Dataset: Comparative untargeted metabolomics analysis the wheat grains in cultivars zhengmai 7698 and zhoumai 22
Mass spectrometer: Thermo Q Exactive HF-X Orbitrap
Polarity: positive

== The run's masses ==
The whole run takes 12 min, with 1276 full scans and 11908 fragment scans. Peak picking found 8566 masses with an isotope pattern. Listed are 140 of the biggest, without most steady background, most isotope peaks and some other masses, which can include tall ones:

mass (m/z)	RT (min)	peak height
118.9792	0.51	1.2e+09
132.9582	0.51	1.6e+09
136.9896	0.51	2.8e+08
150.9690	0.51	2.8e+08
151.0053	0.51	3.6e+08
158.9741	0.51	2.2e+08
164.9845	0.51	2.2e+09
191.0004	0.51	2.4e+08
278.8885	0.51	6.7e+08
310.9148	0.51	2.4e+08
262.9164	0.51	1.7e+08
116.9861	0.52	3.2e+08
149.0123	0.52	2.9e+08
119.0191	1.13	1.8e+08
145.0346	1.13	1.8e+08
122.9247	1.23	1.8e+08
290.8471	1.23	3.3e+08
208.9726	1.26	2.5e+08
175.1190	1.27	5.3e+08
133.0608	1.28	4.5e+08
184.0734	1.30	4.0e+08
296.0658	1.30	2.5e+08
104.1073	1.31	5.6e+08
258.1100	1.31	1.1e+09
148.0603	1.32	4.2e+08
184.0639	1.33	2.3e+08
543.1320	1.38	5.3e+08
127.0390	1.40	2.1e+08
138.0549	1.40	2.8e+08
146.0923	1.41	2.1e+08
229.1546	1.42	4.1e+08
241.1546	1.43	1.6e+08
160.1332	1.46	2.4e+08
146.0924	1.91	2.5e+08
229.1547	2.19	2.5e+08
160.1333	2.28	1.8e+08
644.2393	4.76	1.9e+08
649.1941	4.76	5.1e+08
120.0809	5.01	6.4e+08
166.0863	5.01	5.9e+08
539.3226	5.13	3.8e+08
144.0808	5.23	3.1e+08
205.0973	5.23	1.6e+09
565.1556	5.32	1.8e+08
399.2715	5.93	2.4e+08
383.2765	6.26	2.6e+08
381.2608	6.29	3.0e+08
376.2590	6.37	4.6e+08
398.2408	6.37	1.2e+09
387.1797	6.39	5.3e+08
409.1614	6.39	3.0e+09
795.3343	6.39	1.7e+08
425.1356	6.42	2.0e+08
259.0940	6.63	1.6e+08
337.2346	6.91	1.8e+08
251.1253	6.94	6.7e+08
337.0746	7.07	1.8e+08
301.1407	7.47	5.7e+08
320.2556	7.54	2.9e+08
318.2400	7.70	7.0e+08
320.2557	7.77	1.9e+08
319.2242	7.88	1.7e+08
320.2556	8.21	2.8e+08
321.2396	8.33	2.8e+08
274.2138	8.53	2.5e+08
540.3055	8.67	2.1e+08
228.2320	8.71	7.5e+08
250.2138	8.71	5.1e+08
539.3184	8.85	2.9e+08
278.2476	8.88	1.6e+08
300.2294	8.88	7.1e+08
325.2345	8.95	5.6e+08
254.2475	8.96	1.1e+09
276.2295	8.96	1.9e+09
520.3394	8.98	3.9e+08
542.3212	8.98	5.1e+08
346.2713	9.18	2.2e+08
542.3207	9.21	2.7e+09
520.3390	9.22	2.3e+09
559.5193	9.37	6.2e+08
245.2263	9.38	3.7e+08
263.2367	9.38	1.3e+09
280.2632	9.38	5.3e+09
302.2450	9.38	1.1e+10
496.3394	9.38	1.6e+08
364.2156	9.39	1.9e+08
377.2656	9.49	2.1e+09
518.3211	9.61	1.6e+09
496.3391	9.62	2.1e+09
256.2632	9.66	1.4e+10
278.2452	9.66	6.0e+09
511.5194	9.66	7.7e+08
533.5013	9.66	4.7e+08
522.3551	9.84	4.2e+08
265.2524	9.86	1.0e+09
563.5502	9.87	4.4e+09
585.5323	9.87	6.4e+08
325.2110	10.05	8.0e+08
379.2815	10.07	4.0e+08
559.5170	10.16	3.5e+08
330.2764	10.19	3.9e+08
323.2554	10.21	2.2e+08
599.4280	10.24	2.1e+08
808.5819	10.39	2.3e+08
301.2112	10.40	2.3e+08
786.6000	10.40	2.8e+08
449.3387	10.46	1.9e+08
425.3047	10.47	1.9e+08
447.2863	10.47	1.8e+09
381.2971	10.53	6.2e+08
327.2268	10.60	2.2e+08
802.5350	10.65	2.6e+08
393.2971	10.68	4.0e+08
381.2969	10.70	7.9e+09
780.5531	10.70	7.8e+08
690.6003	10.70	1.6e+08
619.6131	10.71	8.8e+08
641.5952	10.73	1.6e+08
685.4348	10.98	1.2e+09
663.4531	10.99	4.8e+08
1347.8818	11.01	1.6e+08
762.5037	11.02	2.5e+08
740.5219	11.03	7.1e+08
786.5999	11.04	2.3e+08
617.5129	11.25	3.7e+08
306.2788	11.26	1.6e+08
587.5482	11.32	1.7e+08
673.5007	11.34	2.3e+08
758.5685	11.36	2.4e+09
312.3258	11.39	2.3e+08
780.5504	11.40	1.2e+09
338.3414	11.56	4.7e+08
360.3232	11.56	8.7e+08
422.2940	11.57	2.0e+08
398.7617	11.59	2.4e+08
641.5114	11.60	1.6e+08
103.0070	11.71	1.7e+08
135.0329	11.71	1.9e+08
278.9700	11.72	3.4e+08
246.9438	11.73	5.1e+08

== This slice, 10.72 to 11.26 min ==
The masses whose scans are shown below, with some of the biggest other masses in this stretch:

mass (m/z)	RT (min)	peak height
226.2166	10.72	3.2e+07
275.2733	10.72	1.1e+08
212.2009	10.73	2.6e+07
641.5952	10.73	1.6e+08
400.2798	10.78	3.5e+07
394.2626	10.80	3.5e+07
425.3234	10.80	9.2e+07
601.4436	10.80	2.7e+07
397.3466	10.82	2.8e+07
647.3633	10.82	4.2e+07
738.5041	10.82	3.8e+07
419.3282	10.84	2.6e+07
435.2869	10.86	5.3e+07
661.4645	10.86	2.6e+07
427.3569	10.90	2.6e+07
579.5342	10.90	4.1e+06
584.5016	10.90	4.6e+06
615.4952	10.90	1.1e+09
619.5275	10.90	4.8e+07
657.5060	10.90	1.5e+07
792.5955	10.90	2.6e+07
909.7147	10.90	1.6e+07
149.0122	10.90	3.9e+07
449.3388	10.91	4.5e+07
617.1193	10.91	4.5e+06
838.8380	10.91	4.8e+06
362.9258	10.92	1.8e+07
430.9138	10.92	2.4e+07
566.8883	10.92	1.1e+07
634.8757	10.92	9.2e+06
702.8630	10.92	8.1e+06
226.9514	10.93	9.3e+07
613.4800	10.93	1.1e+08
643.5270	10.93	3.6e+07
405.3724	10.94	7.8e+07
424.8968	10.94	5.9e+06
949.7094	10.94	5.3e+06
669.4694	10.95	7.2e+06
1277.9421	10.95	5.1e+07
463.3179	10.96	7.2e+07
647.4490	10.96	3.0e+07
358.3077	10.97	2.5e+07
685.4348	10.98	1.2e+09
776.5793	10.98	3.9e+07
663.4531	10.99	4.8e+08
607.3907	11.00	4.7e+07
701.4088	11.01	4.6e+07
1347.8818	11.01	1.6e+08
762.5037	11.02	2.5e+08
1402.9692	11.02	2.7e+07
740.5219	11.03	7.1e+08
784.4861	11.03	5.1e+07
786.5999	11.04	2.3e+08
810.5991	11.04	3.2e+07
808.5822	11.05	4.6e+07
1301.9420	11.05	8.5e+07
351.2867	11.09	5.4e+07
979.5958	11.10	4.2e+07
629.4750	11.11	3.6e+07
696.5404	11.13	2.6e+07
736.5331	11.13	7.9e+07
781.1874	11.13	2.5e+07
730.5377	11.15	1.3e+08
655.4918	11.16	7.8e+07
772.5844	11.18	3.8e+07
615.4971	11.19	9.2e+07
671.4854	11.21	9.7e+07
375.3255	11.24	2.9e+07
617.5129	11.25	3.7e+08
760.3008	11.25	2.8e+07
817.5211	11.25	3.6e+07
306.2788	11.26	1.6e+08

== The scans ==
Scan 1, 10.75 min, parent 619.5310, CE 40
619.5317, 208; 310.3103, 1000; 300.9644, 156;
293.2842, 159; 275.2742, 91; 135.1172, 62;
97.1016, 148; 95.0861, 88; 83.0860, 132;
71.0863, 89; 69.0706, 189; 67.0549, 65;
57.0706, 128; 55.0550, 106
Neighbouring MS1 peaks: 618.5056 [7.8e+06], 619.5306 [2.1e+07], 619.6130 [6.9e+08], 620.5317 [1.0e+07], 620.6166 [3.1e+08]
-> Fragments with one fitting formula: 135.1172 C10H15+, 97.1016 C7H13+, 95.0861 C7H11+, 83.0860 C6H11+, 71.0863 C5H11+, 69.0706 C5H9+, 67.0549 C5H7+, 57.0706 C4H9+, 55.0550 C4H7+. No confident formula. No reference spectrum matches. The spectrum may be mixed.

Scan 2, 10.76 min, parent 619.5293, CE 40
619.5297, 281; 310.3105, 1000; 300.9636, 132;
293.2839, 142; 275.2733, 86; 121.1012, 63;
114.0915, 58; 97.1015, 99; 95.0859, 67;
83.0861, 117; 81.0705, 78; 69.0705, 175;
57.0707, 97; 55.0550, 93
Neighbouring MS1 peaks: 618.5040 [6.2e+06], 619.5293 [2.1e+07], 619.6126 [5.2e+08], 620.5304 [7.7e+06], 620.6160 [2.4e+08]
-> Ion formula probably C39H71O5+. A better scan would help confirm this. Much of the strong signal is not assigned to this ion. The spectrum may be mixed.

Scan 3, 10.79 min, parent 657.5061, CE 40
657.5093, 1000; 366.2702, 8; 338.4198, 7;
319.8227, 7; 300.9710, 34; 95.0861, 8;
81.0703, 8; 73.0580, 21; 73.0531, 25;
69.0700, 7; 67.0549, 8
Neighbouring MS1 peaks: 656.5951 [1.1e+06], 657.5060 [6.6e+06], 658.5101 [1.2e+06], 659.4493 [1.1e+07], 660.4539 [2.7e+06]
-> Composition C39H70NaO6+; not identified further. A better scan would help confirm this.

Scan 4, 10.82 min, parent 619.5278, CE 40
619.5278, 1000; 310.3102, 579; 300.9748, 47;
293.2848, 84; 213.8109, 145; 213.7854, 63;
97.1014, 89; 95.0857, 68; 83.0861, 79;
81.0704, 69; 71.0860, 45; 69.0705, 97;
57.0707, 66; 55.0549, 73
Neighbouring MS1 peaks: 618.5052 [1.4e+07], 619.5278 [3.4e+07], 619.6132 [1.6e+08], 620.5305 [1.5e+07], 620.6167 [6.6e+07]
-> Ion formula probably C39H71O5+. A better scan would help confirm this. The spectrum may be mixed.

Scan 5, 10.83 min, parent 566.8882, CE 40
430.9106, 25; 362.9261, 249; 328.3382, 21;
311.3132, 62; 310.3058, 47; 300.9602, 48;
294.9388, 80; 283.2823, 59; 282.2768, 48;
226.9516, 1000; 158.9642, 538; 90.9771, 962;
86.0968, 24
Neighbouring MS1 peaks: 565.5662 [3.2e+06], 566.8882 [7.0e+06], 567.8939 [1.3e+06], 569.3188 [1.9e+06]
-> Reads as salt cluster ion. Confidence 0.80.

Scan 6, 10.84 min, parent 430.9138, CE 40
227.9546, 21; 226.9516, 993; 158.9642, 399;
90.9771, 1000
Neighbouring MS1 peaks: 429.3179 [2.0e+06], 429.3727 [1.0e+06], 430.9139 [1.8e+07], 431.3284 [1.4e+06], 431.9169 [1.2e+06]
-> Reads as salt cluster ion. Confidence 0.80.

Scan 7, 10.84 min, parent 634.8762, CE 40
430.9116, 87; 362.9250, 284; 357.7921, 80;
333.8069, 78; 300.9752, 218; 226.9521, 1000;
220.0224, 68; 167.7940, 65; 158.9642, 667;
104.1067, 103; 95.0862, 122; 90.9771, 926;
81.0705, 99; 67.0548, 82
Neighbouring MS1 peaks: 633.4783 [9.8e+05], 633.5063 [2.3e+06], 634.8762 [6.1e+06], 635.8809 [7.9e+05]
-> Reads as salt cluster ion. Confidence 0.80.

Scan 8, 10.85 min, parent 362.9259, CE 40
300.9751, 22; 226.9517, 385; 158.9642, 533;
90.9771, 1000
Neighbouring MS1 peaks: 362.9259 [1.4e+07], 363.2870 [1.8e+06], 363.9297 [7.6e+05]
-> Reads as salt cluster ion. Confidence 0.80.

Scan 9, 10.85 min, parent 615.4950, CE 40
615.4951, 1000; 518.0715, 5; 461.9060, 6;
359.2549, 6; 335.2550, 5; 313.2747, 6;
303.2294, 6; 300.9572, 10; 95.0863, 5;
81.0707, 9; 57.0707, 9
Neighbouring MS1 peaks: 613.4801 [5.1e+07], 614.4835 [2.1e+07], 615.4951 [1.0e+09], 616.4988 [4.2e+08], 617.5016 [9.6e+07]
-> Ion formula probably C37H68NaO5+. A better scan would help confirm this. Confidence 0.72.
Annotated peaks:
- 615.4951 = C37H68NaO5+ (precursor)
- 335.2550 = C19H36NaO3+
- 313.2747 = C19H37O3+
- 303.2294 = C18H32NaO2+
- 95.0863 = C7H11+
- 81.0707 = C6H9+
- 57.0707 = C4H9+

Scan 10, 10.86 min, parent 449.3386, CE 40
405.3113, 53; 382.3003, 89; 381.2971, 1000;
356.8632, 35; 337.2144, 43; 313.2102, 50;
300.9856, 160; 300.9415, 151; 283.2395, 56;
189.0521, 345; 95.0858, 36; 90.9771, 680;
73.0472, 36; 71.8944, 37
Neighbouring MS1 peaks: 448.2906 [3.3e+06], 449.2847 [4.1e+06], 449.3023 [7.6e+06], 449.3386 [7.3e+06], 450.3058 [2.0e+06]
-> Composition C29H46NaO2+; not identified further. This ion alone may not settle the call. The spectrum may be mixed.

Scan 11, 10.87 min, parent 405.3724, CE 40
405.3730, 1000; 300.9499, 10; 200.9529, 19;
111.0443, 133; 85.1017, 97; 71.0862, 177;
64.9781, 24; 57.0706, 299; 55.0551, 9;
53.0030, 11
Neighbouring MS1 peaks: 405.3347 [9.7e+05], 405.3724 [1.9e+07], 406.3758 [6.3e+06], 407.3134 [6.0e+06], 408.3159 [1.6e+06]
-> Composition C27H49O2+; not identified further. Confidence 0.96. Likely class: Phenols.
Annotated peaks:
- 405.3730 = C27H49O2+ (precursor)
- 111.0443 = C6H7O2+
- 85.1017 = C6H13+
- 71.0862 = C5H11+
- 57.0706 = C4H9+

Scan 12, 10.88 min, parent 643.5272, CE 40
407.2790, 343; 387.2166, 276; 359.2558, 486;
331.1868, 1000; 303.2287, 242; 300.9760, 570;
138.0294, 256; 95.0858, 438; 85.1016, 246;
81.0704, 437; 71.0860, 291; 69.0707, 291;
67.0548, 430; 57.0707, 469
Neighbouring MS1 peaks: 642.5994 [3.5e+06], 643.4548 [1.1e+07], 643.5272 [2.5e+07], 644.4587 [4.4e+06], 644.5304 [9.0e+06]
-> Composition C39H72NaO5+; not identified further. Confidence 0.96. Likely class: Glycerolipids. A better scan would help confirm this.
Annotated peaks:
- 359.2558 = C21H36NaO3+
- 95.0858 = C7H11+
- 85.1016 = C6H13+
- 81.0704 = C6H9+
- 71.0860 = C5H11+
- 69.0707 = C5H9+
- 67.0548 = C5H7+
- 57.0707 = C4H9+

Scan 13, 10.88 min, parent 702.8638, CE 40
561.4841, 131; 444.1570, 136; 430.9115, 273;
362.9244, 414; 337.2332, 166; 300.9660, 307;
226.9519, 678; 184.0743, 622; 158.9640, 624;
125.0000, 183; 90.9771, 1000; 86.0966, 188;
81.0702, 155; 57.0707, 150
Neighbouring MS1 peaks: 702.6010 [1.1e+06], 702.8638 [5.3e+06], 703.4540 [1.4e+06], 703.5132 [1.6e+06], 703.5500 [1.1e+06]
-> Reads as salt cluster ion. A better scan would help confirm this. Confidence 0.72. The spectrum may be mixed.

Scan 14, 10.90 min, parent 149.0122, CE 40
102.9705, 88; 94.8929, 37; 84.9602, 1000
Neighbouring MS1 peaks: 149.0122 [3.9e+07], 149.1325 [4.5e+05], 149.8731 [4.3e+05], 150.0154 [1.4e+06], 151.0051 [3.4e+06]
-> Probably not a sample metabolite as such: calcium adduct ion, CaC3H9O4+. A better scan would help confirm this. Confidence 0.94.

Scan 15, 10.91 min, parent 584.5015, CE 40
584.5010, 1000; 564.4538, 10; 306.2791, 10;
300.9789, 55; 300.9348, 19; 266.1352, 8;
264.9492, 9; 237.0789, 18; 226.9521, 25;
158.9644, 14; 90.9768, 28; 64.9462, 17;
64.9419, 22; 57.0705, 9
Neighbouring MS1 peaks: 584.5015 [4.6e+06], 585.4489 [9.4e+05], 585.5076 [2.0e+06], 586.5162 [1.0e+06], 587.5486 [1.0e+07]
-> Reads as inorganic or metal-containing ion. Confidence 0.65.

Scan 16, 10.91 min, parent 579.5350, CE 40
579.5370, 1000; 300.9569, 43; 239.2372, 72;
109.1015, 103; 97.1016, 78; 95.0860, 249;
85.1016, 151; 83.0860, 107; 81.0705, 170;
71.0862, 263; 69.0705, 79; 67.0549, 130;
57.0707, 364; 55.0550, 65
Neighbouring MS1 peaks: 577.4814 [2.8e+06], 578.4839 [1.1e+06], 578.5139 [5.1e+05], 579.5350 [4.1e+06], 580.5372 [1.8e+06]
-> Composition C37H71O4+; not identified further. Confidence 1.00. Likely class: Glycerolipids.
Annotated peaks:
- 579.5370 = C37H71O4+ (precursor)
- 239.2372 = C16H31O+
- 109.1015 = C8H13+
- 97.1016 = C7H13+
- 95.0860 = C7H11+
- 85.1016 = C6H13+
- 83.0860 = C6H11+
- 81.0705 = C6H9+
- 71.0862 = C5H11+
- 69.0705 = C5H9+
- 67.0549 = C5H7+
- 57.0707 = C4H9+
- 55.0550 = C4H7+

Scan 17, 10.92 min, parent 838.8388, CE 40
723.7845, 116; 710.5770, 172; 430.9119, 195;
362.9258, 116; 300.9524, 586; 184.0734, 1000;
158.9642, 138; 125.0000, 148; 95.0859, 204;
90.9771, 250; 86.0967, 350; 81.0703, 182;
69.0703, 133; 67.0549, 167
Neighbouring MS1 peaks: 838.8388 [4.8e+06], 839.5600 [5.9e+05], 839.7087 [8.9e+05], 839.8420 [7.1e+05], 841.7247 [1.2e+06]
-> Fragments with one fitting formula: 95.0859 C7H11+, 86.0967 C5H12N+, 81.0703 C6H9+, 69.0703 C5H9+, 67.0549 C5H7+. No confident formula. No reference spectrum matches.

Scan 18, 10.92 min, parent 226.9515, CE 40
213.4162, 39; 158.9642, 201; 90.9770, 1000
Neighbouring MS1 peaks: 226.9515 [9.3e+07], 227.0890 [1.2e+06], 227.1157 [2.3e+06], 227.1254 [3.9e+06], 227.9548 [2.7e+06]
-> Reads as salt cluster ion. Confidence 0.97.

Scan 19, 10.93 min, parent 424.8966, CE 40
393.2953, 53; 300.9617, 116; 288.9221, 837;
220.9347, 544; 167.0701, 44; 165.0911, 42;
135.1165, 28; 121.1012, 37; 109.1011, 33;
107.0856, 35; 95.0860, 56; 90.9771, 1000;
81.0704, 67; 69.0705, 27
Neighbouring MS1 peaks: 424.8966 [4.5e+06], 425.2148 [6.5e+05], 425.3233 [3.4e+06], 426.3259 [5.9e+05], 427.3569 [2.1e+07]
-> Fragments with one fitting formula: 95.0860 C7H11+, 81.0704 C6H9+. No confident formula. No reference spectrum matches. The spectrum may be mixed.

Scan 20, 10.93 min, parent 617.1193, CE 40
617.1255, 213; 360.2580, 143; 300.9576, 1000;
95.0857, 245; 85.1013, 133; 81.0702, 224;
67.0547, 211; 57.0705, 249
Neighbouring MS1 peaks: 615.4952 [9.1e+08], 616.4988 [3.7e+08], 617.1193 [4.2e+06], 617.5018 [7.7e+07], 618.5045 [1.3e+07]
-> Fragments with one fitting formula: 95.0857 C7H11+, 85.1013 C6H13+, 81.0702 C6H9+, 67.0547 C5H7+, 57.0705 C4H9+. No confident formula. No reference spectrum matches. The spectrum may be mixed.

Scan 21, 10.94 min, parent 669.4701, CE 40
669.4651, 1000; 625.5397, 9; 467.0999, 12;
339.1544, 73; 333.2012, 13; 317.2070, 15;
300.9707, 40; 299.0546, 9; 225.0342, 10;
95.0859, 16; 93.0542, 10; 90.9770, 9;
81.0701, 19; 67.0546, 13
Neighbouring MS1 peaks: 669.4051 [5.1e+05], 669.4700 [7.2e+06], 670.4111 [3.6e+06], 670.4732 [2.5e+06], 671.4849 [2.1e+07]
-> Fragments with one fitting formula: 95.0859 C7H11+, 93.0542 C3H9O3+, 81.0701 C6H9+, 67.0546 C5H7+. No confident formula. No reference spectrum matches.

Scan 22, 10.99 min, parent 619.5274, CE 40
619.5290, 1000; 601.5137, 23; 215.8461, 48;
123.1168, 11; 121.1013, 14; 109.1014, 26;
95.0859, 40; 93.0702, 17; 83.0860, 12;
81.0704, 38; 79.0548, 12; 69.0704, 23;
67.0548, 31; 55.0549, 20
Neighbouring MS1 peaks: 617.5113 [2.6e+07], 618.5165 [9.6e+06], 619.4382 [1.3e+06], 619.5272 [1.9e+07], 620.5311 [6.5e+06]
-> Ion formula probably C39H71O5+. Confidence 0.82.
Annotated peaks:
- 619.5290 = C39H71O5+ (precursor)
- 123.1168 = C9H15+
- 121.1013 = C9H13+
- 109.1014 = C8H13+
- 95.0859 = C7H11+
- 93.0702 = C7H9+
- 83.0860 = C6H11+
- 81.0704 = C6H9+
- 79.0548 = C6H7+
- 69.0704 = C5H9+
- 67.0548 = C5H7+
- 55.0549 = C4H7+

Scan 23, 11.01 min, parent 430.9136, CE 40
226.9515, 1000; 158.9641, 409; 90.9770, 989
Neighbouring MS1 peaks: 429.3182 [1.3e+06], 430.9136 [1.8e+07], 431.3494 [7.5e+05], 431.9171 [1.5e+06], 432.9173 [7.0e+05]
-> Reads as salt cluster ion. Confidence 0.80.

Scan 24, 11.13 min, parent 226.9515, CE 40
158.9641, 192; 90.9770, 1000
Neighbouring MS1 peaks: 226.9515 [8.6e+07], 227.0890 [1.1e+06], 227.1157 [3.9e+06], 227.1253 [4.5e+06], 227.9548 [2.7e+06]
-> Reads as salt cluster ion. Confidence 0.97.

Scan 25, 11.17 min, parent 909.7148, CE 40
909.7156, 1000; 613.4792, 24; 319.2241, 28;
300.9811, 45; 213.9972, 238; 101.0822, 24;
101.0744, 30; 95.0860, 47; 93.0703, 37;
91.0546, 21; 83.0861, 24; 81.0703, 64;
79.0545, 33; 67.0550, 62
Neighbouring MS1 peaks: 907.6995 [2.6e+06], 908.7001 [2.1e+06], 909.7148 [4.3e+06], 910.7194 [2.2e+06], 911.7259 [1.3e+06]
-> Ion formula probably C55H98NaO8+. A better scan would help confirm this.

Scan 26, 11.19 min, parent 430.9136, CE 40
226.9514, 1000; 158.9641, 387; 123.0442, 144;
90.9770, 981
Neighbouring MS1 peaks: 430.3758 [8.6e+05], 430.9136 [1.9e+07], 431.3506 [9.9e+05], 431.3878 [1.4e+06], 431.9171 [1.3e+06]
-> Reads as salt cluster ion. Confidence 0.80.

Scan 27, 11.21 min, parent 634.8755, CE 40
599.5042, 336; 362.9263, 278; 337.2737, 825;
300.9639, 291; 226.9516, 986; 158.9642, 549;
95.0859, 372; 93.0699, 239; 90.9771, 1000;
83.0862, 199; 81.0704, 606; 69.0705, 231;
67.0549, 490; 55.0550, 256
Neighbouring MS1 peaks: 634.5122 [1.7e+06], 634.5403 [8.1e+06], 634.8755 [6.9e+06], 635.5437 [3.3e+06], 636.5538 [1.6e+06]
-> Reads as salt cluster ion. A better scan would help confirm this. Confidence 0.78. The spectrum may be mixed.

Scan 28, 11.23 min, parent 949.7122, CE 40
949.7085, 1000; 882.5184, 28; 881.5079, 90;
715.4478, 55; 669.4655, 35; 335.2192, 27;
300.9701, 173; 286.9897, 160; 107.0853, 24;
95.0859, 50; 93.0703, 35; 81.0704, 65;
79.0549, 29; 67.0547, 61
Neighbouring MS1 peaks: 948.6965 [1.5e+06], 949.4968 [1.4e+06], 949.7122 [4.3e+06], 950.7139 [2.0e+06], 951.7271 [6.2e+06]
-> Ion formula probably C57H98NaO9+.

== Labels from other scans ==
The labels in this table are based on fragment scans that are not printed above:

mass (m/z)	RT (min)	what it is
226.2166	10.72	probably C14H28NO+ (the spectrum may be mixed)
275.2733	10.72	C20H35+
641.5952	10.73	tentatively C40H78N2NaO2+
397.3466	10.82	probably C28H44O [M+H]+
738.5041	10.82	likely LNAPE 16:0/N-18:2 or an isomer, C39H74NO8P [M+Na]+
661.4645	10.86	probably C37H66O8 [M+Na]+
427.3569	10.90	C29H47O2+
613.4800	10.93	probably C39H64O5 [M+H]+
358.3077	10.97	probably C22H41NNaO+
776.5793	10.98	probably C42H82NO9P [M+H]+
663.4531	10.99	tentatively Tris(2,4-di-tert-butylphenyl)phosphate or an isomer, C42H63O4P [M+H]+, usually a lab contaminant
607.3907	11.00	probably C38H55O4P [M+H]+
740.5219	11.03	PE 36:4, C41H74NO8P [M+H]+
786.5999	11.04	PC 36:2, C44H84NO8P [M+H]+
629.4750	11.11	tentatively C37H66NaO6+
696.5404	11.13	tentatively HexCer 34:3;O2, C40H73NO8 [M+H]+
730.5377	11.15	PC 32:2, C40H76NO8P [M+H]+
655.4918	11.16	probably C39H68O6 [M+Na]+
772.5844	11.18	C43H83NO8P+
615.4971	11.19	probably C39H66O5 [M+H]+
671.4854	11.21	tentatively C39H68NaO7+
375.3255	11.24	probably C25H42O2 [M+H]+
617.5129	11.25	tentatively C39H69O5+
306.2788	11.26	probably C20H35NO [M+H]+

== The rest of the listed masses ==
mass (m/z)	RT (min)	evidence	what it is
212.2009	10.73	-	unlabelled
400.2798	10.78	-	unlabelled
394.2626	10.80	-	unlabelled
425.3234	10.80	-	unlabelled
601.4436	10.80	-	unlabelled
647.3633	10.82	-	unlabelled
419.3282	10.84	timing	probably [M+Na]+ of the molecule that gives 397.3466 (C28H44O)
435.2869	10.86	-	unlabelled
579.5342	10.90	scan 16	C37H71O4+
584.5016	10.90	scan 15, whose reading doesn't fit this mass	unlabelled
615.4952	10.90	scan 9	tentatively C37H68NaO5+
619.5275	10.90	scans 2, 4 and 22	tentatively C39H71O5+ (the spectrum may be mixed)
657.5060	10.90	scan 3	probably C39H70NaO6+
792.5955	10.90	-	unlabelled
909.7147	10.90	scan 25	tentatively C55H98NaO8+
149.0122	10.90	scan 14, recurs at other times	probably a calcium adduct ion (perhaps background, or a peak's tail)
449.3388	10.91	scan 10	probably C29H46NaO2+ (the spectrum may be mixed)
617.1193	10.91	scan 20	unlabelled
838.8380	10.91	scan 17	unlabelled
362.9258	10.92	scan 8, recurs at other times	probably a salt cluster ion (perhaps background, or a peak's tail)
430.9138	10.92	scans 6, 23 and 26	probably a salt cluster ion
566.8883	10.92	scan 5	probably a salt cluster ion
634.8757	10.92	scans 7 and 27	probably a salt cluster ion
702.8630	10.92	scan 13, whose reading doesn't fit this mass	unlabelled
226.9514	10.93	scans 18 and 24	probably a salt cluster ion
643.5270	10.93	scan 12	probably C39H72NaO5+
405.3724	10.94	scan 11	C27H49O2+
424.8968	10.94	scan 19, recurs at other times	unlabelled (perhaps background, or a peak's tail)
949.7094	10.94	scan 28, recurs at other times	tentatively C57H98NaO9+ (perhaps background, or a peak's tail)
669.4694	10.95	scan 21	unlabelled
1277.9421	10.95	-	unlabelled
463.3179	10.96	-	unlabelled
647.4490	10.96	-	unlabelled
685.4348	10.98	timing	probably [M+Na]+ of the molecule that gives 663.4531 (tentatively Tris(2,4-di-tert-butylphenyl)phosphate or an isomer), usually a lab contaminant
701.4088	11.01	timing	probably [M+K]+ of the molecule that gives 663.4531 (tentatively Tris(2,4-di-tert-butylphenyl)phosphate or an isomer), usually a lab contaminant
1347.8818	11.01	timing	probably [2M+Na]+ of the molecule that gives 663.4531 (tentatively Tris(2,4-di-tert-butylphenyl)phosphate or an isomer), usually a lab contaminant
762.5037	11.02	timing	probably [M+Na]+ of the molecule that gives 740.5219 (PE 36:4)
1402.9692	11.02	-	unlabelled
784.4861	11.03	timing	probably [M+2Na-H]+ of the molecule that gives 740.5219 (PE 36:4)
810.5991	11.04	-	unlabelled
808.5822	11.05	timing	probably [M+Na]+ of the molecule that gives 786.5999 (PC 36:2)
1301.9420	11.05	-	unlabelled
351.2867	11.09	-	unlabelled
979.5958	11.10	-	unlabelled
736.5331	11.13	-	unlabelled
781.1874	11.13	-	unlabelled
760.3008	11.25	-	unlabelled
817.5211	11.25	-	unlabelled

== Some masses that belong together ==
- At 10.82 min, 2 masses probably come from one molecule, C28H44O: 397.3466 [M+H]+ and 419.3282 [M+Na]+.
- At 10.99 min, 4 masses probably come from one molecule, tentatively Tris(2,4-di-tert-butylphenyl)phosphate or an isomer (C42H63O4P), usually a lab contaminant: 663.4531 [M+H]+, 685.4348 [M+Na]+, 701.4088 [M+K]+ and 1347.8818 [2M+Na]+.
- At 11.03 min, 3 masses probably come from one molecule, PE 36:4 (C41H74NO8P): 740.5219 [M+H]+, 762.5037 [M+Na]+ and 784.4861 [M+2Na-H]+.
- At 11.04 min, 2 masses probably come from one molecule, PC 36:2 (C44H84NO8P): 786.5999 [M+H]+ and 808.5822 [M+Na]+.